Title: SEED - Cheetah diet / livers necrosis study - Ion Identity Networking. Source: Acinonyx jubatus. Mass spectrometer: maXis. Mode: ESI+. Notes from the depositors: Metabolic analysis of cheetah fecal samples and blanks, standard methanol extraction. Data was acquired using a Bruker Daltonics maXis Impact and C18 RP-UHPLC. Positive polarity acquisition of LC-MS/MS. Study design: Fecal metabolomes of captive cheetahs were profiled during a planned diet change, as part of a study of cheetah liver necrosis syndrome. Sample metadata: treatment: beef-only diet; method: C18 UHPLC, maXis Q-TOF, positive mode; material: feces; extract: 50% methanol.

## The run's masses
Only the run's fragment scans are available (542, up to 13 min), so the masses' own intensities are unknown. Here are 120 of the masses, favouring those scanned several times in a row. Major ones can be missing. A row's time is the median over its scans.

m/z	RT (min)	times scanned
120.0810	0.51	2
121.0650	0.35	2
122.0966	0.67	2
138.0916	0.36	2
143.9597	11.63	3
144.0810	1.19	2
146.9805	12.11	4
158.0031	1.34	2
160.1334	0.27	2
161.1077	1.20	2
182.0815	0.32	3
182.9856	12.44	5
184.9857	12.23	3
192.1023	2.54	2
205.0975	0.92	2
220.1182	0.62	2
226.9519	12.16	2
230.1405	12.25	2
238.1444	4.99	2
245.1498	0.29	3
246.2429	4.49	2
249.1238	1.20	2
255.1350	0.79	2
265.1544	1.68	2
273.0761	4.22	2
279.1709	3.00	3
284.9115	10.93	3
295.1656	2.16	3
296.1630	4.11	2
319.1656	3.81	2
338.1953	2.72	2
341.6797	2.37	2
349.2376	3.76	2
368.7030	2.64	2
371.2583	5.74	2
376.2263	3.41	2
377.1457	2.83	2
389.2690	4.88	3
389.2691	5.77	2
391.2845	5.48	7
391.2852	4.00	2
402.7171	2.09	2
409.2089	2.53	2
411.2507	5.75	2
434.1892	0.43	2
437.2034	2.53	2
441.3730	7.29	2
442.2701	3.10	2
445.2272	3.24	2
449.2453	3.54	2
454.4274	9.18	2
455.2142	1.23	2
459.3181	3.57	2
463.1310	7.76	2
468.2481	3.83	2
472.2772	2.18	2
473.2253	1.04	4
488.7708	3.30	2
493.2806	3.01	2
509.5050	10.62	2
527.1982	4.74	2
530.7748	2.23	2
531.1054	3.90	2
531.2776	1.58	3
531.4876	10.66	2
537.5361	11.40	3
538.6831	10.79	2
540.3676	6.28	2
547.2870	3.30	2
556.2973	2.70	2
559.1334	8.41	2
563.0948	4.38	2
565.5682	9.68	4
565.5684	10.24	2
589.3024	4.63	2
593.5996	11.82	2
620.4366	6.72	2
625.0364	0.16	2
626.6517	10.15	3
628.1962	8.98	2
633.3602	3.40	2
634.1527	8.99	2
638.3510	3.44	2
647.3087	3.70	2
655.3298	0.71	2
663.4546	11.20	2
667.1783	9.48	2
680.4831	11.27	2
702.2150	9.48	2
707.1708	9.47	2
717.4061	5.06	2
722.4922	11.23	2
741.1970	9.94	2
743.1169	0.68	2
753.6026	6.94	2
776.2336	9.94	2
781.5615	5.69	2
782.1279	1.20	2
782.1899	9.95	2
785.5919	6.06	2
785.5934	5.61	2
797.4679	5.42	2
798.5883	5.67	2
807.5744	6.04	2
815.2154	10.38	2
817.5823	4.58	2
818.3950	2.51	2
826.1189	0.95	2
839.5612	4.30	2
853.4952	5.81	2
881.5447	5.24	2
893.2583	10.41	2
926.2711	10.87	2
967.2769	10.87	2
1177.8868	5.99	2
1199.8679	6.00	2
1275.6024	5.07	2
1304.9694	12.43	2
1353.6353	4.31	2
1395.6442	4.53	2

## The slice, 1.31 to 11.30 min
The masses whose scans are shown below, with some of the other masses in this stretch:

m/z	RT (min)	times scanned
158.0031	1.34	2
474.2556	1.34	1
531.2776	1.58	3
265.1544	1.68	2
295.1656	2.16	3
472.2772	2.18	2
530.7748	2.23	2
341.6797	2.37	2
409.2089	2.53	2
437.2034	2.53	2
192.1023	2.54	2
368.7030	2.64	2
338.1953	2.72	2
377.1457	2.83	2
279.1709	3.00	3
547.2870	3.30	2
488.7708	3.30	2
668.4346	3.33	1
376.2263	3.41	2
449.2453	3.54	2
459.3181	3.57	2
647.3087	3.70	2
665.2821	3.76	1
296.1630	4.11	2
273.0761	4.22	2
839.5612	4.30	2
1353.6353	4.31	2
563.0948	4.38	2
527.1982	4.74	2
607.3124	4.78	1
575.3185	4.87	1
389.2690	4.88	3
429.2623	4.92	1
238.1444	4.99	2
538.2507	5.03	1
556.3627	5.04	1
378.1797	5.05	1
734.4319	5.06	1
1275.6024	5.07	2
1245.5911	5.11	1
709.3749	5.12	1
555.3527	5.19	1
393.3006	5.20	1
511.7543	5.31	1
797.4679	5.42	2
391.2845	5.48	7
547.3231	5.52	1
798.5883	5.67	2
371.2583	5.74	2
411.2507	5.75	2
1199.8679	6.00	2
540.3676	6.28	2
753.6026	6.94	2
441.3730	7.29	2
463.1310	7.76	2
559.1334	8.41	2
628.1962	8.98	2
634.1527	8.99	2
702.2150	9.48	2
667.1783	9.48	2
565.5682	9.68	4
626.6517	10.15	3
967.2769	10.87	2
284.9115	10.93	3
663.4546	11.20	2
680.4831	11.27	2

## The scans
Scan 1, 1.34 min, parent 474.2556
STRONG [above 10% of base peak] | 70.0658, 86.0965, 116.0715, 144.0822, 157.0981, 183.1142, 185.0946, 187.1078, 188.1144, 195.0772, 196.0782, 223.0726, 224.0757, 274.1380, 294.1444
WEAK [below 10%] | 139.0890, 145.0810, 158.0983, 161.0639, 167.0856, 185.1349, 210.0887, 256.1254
Small ions: 116.0715 C5H10NO2+, 86.0965 C5H12N+, 70.0658 C4H8N+. Possible markers: 70.0658 (proline immonium).

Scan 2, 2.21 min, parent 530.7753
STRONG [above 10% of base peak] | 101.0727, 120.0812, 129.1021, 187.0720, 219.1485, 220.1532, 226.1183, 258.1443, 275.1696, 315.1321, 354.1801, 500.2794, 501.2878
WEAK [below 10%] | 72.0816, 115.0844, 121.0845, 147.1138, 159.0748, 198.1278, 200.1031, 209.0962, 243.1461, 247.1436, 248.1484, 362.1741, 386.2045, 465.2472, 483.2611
Small ions: 120.0812 C8H10N+, 72.0816 C4H10N+. Possible markers: 120.0812 (phenylalanine immonium).

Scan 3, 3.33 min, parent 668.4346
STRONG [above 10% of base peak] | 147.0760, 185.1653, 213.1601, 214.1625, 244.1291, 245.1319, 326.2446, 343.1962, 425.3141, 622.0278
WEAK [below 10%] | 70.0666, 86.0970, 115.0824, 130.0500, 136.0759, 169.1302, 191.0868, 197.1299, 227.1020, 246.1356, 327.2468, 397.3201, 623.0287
C32H58N7O8+; most likely C32H57N7O8 as [M+H]+. No structure assigned. Confidence 0.90.
Annotated peaks: 425.3141 C22H41N4O4+; 326.2446 C17H32N3O3+; 244.1291 C10H18N3O4+; 213.1601 C11H21N2O2+; 185.1653 C10H21N2O+; 147.0760 C5H11N2O3+; 86.0970 C5H12N+

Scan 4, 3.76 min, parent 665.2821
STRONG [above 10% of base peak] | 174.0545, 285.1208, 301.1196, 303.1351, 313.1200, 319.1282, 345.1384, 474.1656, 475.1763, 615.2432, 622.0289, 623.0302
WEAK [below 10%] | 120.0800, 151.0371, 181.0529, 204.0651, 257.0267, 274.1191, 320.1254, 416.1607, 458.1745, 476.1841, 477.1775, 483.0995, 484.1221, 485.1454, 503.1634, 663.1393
Ion formula probably C34H41N4O10+. Confidence 0.54.
Annotated peaks: 503.1634 C31H23N2O5+; 485.1454 C25H25O10+; 475.1763 C28H27O7+; 474.1656 C26H24N3O6+; 458.1745 C31H24NO3+; 416.1607 C24H22N3O4+; 320.1254 C15H18N3O5+; 319.1282 C16H19N2O5+; 313.1200 C17H17N2O4+; 303.1351 C16H19N2O4+; 301.1196 C16H17N2O4+; 285.1208 C11H17N4O5+; 274.1191 C14H16N3O3+; 204.0651 C11H10NO3+; 174.0545 C10H8NO2+

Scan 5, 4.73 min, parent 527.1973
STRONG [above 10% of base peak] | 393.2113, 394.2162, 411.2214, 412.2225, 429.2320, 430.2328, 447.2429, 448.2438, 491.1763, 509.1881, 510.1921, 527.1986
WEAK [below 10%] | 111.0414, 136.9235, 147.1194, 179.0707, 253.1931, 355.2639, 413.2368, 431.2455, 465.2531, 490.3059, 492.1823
Precursor loses H2O to 509.1881, 2 H2O to 491.1763.

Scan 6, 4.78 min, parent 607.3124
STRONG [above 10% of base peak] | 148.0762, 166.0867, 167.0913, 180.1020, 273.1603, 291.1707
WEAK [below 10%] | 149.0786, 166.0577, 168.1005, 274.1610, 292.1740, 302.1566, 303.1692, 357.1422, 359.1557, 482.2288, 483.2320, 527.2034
C33H43N4O7+; most likely C33H42N4O7 as [M+H]+. No structure assigned. Confidence 0.72. Likely class: Tetrapyrroles and derivatives.
Annotated peaks: 482.2288 C26H32N3O6+; 357.1422 C14H21N4O7+; 291.1707 C16H23N2O3+; 273.1603 C16H21N2O2+; 180.1020 C10H14NO2+; 166.0867 C9H12NO2+; 148.0762 C9H10NO+

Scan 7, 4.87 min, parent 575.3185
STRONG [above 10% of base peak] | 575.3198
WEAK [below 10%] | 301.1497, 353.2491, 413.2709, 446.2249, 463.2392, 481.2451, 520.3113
Ion formula probably C30H48NaO9+. Confidence 0.77. Likely class: Steroids and steroid derivatives. This scan alone may not settle the call.
Annotated peaks: 575.3198 C30H48NaO9+ precursor; 481.2451 C25H37O9+; 413.2709 C26H37O4+; 353.2491 C24H33O2+; 301.1497 C11H25O9+

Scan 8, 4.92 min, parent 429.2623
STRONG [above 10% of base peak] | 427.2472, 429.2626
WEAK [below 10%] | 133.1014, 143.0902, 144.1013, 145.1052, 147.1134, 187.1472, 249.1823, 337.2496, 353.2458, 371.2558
Ion formula probably C24H38NaO5+.

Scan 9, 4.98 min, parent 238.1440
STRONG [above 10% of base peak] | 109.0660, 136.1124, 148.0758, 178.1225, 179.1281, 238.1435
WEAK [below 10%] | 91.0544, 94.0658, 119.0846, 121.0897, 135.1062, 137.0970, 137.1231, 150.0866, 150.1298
C13H20NO3+; most likely C13H19NO3 as [M+H]+. No structure assigned. Confidence 0.88.
Annotated peaks: 238.1435 C13H20NO3+ precursor; 178.1225 C11H16NO+; 148.0758 C9H10NO+; 137.0970 C9H13O+; 136.1124 C9H14N+; 109.0660 C7H9O+; 94.0658 C6H8N+; 91.0544 C7H7+

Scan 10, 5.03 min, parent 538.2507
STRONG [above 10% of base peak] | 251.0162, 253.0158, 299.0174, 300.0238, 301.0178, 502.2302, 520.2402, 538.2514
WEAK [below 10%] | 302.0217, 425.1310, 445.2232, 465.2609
Precursor loses H2O to 520.2402, 2 H2O to 502.2302.

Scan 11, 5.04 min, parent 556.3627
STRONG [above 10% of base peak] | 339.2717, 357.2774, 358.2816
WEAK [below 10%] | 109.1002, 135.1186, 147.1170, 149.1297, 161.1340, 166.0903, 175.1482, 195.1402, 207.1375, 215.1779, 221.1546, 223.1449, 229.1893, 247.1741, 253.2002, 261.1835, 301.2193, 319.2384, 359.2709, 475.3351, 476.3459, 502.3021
Ion formula probably C33H50NO6+. This scan alone may not settle the call.

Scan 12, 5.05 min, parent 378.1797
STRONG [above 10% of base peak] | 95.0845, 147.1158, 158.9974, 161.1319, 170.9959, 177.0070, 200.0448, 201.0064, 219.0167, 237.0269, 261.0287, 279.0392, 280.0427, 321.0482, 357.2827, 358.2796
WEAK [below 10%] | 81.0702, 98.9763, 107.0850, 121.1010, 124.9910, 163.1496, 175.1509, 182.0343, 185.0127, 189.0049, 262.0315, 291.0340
Small ions: 121.1010 C9H13+, 107.0850 C8H11+, 81.0702 C6H9+.

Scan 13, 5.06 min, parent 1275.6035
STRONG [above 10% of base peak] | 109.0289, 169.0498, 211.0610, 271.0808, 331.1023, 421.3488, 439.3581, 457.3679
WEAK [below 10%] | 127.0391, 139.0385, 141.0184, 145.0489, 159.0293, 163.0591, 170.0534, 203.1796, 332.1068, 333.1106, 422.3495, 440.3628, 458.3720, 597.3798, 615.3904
Likely Soyasaponin Af, CC(=O)OCC1OC(OC2C(O)COC(OC3C(O)C(C)(C)CC4C5=CCC6C7(C)CCC(OC8OC(C(=O)O)C(O)C(O)C8OC8OC(CO)C(O)C(O)C8O)C(C)(CO)C7CCC6(C)C5(C)CCC43C)C2O)C(OC(C)=O)C(OC(C)=O)C1OC(C)=O or a close isomer (C61H94O28, [M+H]+). Confidence 0.78. Likely class: Organooxygen compounds.
Annotated peaks: 457.3679 C30H49O3+; 439.3581 C30H47O2+; 421.3488 C30H45O+; 331.1023 C14H19O9+; 271.0808 C12H15O7+; 211.0610 C10H11O5+; 169.0498 C8H9O4+; 141.0184 C6H5O4+; 139.0385 C7H7O3+; 127.0391 C6H7O3+; 109.0289 C6H5O2+

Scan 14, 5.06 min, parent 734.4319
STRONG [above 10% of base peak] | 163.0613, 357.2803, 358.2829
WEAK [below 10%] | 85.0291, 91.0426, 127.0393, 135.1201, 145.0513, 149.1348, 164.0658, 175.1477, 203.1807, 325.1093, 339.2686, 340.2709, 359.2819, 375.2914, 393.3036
C36H64NO14+; most likely C36H60O14 as [M+NH4]+. No structure assigned. Confidence 0.81. Likely class: Steroids and steroid derivatives.
Annotated peaks: 375.2914 C24H39O3+; 357.2803 C24H37O2+; 339.2686 C24H35O+; 163.0613 C6H11O5+
Possible structures for C36H60O14 [M+NH4]+ (probability): CC(CCC(=O)O)C1CCC2C3C(O)CC4CC(OC5OC(CO)C(OC6OC(CO)C(O)C(O)C6O)C(O)C5O)CCC4(C)C3CCC12C (in silico) 0.08; CC(CCC(=O)O)C1CCC2C3C(O)CC4CC(OC5OC(CO)C(O)C(OC6OC(CO)C(O)C(O)C6O)C5O)CCC4(C)C3CCC12C (in silico) 0.03; CC(CCC(=O)O)C1CCC2C3C(O)CC4CC(OC5OC(COC6OC(CO)C(O)C(O)C6O)C(O)C(O)C5O)CCC4(C)C3CCC12C (in silico) 0.03; other 0.86

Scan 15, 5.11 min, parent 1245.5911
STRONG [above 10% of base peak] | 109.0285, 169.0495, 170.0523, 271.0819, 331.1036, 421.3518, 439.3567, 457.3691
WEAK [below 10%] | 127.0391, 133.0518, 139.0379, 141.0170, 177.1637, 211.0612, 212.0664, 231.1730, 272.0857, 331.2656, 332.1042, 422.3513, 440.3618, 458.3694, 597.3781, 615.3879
Tentatively Soyasaponin Ah, CC(=O)OCC1OC(OC2C(O)COC(OC3C(O)C(C)(C)CC4C5=CCC6C7(C)CCC(OC8OC(C(=O)O)C(O)C(O)C8OC8OCC(O)C(O)C8O)C(C)(CO)C7CCC6(C)C5(C)CCC43C)C2O)C(OC(C)=O)C(OC(C)=O)C1OC(C)=O or a related isomer (C60H92O27, [M+H]+). Confidence 0.69. Likely class: Prenol lipids.
Annotated peaks: 457.3691 C30H49O3+; 439.3567 C30H47O2+; 421.3518 C23H49O6+; 331.1036 C14H19O9+; 271.0819 C12H15O7+; 211.0612 C10H11O5+; 169.0495 C8H9O4+; 127.0391 C6H7O3+; 109.0285 C6H5O2+

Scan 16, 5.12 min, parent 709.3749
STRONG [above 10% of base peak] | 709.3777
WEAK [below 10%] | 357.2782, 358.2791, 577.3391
Ion formula probably C35H58NaO13+. Confidence 0.73. Likely class: Steroids and steroid derivatives. This ion alone may not settle the call.
Annotated peaks: 709.3777 C35H58NaO13+ precursor; 577.3391 C32H49O9+

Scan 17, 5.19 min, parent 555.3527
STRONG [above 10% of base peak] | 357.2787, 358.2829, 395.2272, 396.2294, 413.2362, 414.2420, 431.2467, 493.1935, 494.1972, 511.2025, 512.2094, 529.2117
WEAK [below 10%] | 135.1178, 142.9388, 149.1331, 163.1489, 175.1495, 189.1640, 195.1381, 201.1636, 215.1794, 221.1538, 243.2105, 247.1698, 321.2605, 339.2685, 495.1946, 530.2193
Tentatively CC(CCC(=O)O)C1CCC2C3CCC4CC(OC5OC(CO)C(O)C(O)C5O)CCC4(C)C3CC(O)C12C or a related isomer (C30H50O9, [M+H]+). Much of the strong signal is not assigned to this ion.

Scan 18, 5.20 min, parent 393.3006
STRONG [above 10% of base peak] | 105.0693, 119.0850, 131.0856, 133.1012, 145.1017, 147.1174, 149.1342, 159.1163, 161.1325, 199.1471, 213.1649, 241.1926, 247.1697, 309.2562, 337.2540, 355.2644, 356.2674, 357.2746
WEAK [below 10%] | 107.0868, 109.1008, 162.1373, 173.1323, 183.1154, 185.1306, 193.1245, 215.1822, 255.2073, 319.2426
The ion is C24H41O4+.

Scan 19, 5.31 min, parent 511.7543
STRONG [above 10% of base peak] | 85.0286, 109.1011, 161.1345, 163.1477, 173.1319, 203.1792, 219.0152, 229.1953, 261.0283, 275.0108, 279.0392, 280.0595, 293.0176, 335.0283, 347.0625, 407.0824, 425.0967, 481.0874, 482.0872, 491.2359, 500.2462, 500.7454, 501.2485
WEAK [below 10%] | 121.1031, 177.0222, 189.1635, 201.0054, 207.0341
Small ions: 109.1011 C8H13+, 85.0286 C4H5O2+.

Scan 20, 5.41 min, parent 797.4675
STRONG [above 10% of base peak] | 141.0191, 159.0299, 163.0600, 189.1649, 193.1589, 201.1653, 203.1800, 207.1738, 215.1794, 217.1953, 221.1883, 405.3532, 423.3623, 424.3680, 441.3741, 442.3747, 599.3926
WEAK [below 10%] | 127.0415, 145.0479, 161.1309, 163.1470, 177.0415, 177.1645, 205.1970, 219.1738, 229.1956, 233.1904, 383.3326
Tentatively Soyasaponin III, CC1(C)CC(O)C2(C)CCC3(C)C(=CCC4C5(C)CCC(OC6OC(C(=O)O)C(O)C(O)C6OC6OC(CO)C(O)C(O)C6O)C(C)(CO)C5CCC43C)C2C1 or a related isomer (C42H68O14, [M+H]+). Confidence 0.68. Likely class: Prenol lipids.
Annotated peaks: 441.3741 C30H49O2+; 423.3623 C30H47O+; 405.3532 C30H45+; 383.3326 C27H43O+; 233.1904 C16H25O+; 229.1956 C17H25+; 219.1738 C15H23O+; 217.1953 C16H25+; 215.1794 C16H23+; 203.1800 C15H23+; 193.1589 C13H21O+; 189.1649 C14H21+; 177.1645 C13H21+; 163.0600 C6H11O5+; 159.0299 C6H7O5+; 141.0191 C6H5O4+

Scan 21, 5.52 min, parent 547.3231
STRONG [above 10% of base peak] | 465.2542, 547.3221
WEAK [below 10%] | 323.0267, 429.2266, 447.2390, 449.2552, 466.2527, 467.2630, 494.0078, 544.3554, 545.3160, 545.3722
Ion formula probably C29H48NaO8+. This scan alone may not settle the call.

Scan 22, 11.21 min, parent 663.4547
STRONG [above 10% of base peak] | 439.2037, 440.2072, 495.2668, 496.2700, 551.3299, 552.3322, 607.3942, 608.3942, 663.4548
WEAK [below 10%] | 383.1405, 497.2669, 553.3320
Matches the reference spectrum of Tris(2,4-di-tert-butylphenyl)phosphate. Formula C42H63O4P, ion [M+H]+, structure CC(C)(C)c1ccc(OP(=O)(Oc2ccc(C(C)(C)C)cc2C(C)(C)C)Oc2ccc(C(C)(C)C)cc2C(C)(C)C)c(C(C)(C)C)c1. Belongs to Organic acids and derivatives / Organic phosphoric acids and derivatives.
Annotated peaks: 663.4548 C42H64O4P+ precursor; 607.3942 C38H56O4P+; 551.3299 C34H48O4P+; 495.2668 C30H40O4P+; 439.2037 C26H32O4P+; 383.1405 C22H24O4P+

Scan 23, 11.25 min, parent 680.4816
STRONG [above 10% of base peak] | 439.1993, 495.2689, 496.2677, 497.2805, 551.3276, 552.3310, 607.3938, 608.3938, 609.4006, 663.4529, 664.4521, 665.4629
Elutes with scan 22, and together they fit one molecule, C42H63O4P, as [M+H]+ there and [M+NH4]+ here. The ion is then C42H67NO4P+.
Annotated peaks: 664.4521 C41H63NO4P+; 663.4529 C42H64O4P+; 607.3938 C38H56O4P+; 551.3276 C34H48O4P+; 497.2805 C30H42O4P+; 495.2689 C30H40O4P+

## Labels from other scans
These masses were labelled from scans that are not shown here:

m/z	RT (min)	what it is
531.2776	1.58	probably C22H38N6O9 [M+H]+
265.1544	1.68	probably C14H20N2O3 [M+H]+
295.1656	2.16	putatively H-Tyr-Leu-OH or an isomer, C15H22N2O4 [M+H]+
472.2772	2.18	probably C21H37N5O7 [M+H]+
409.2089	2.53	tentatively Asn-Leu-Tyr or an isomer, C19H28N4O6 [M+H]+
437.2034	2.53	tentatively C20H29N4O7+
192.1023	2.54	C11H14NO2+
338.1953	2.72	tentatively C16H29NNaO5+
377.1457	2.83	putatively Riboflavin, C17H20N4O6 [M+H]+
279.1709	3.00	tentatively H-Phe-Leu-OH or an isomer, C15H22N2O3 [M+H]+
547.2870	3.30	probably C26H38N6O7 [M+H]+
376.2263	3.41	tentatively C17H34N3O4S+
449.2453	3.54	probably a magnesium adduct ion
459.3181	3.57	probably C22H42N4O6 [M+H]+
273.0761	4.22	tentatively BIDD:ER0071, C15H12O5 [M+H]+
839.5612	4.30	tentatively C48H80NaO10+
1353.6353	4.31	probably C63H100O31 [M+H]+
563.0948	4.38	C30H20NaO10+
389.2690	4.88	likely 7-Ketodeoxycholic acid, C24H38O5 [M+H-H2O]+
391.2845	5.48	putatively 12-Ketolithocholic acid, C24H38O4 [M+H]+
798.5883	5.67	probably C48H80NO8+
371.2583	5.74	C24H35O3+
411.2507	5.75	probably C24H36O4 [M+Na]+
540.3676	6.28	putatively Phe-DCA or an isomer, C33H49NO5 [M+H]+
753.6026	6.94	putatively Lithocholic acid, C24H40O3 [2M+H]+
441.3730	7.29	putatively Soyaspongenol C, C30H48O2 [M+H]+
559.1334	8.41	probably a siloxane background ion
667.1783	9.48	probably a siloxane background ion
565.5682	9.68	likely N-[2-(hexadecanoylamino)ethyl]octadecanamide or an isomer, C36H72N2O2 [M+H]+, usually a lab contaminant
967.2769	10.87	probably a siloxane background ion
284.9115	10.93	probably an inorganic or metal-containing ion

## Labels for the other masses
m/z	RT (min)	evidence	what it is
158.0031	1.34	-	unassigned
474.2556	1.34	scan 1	unassigned
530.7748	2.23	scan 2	unassigned
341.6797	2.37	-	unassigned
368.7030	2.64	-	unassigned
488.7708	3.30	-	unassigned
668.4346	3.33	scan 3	probably C32H57N7O8 [M+H]+
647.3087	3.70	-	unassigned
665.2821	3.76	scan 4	tentatively C34H41N4O10+
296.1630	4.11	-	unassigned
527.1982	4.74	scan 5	unassigned
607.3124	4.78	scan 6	probably C33H42N4O7 [M+H]+
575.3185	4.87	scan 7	tentatively C30H48NaO9+
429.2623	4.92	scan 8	tentatively C24H38NaO5+
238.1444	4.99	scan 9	probably C13H19NO3 [M+H]+
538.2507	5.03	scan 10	unassigned
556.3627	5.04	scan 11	tentatively C33H50NO6+
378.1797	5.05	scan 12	unassigned
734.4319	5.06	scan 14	probably C36H60O14 [M+NH4]+
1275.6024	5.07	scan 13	likely Soyasaponin Af or an isomer, C61H94O28 [M+H]+
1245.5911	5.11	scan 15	tentatively Soyasaponin Ah or an isomer, C60H92O27 [M+H]+
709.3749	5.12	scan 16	tentatively C35H58NaO13+
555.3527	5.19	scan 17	tentatively CC(CCC(=O)O)C1CCC2C3CCC4CC(OC5OC(CO)C(O)C(O)C5O)CCC4(C)C3CC(O)C12C or an isomer, C30H50O9 [M+H]+ (the spectrum may be mixed)
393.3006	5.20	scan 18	probably C24H41O4+
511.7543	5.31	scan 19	unassigned
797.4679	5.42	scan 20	tentatively Soyasaponin III or an isomer, C42H68O14 [M+H]+
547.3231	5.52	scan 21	tentatively C29H48NaO8+
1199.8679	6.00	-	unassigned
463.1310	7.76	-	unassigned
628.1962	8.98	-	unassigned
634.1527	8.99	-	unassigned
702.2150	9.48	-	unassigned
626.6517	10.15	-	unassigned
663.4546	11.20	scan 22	putatively Tris(2,4-di-tert-butylphenyl)phosphate, C42H63O4P [M+H]+, usually a lab contaminant
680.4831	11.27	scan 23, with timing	probably [M+NH4]+ of the molecule that gives 663.4546 (putatively Tris(2,4-di-tert-butylphenyl)phosphate), usually a lab contaminant

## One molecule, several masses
- At 11.20 min, 2 masses probably come from one molecule, putatively Tris(2,4-di-tert-butylphenyl)phosphate (C42H63O4P), usually a lab contaminant: 663.4546 [M+H]+ and 680.4831 [M+NH4]+.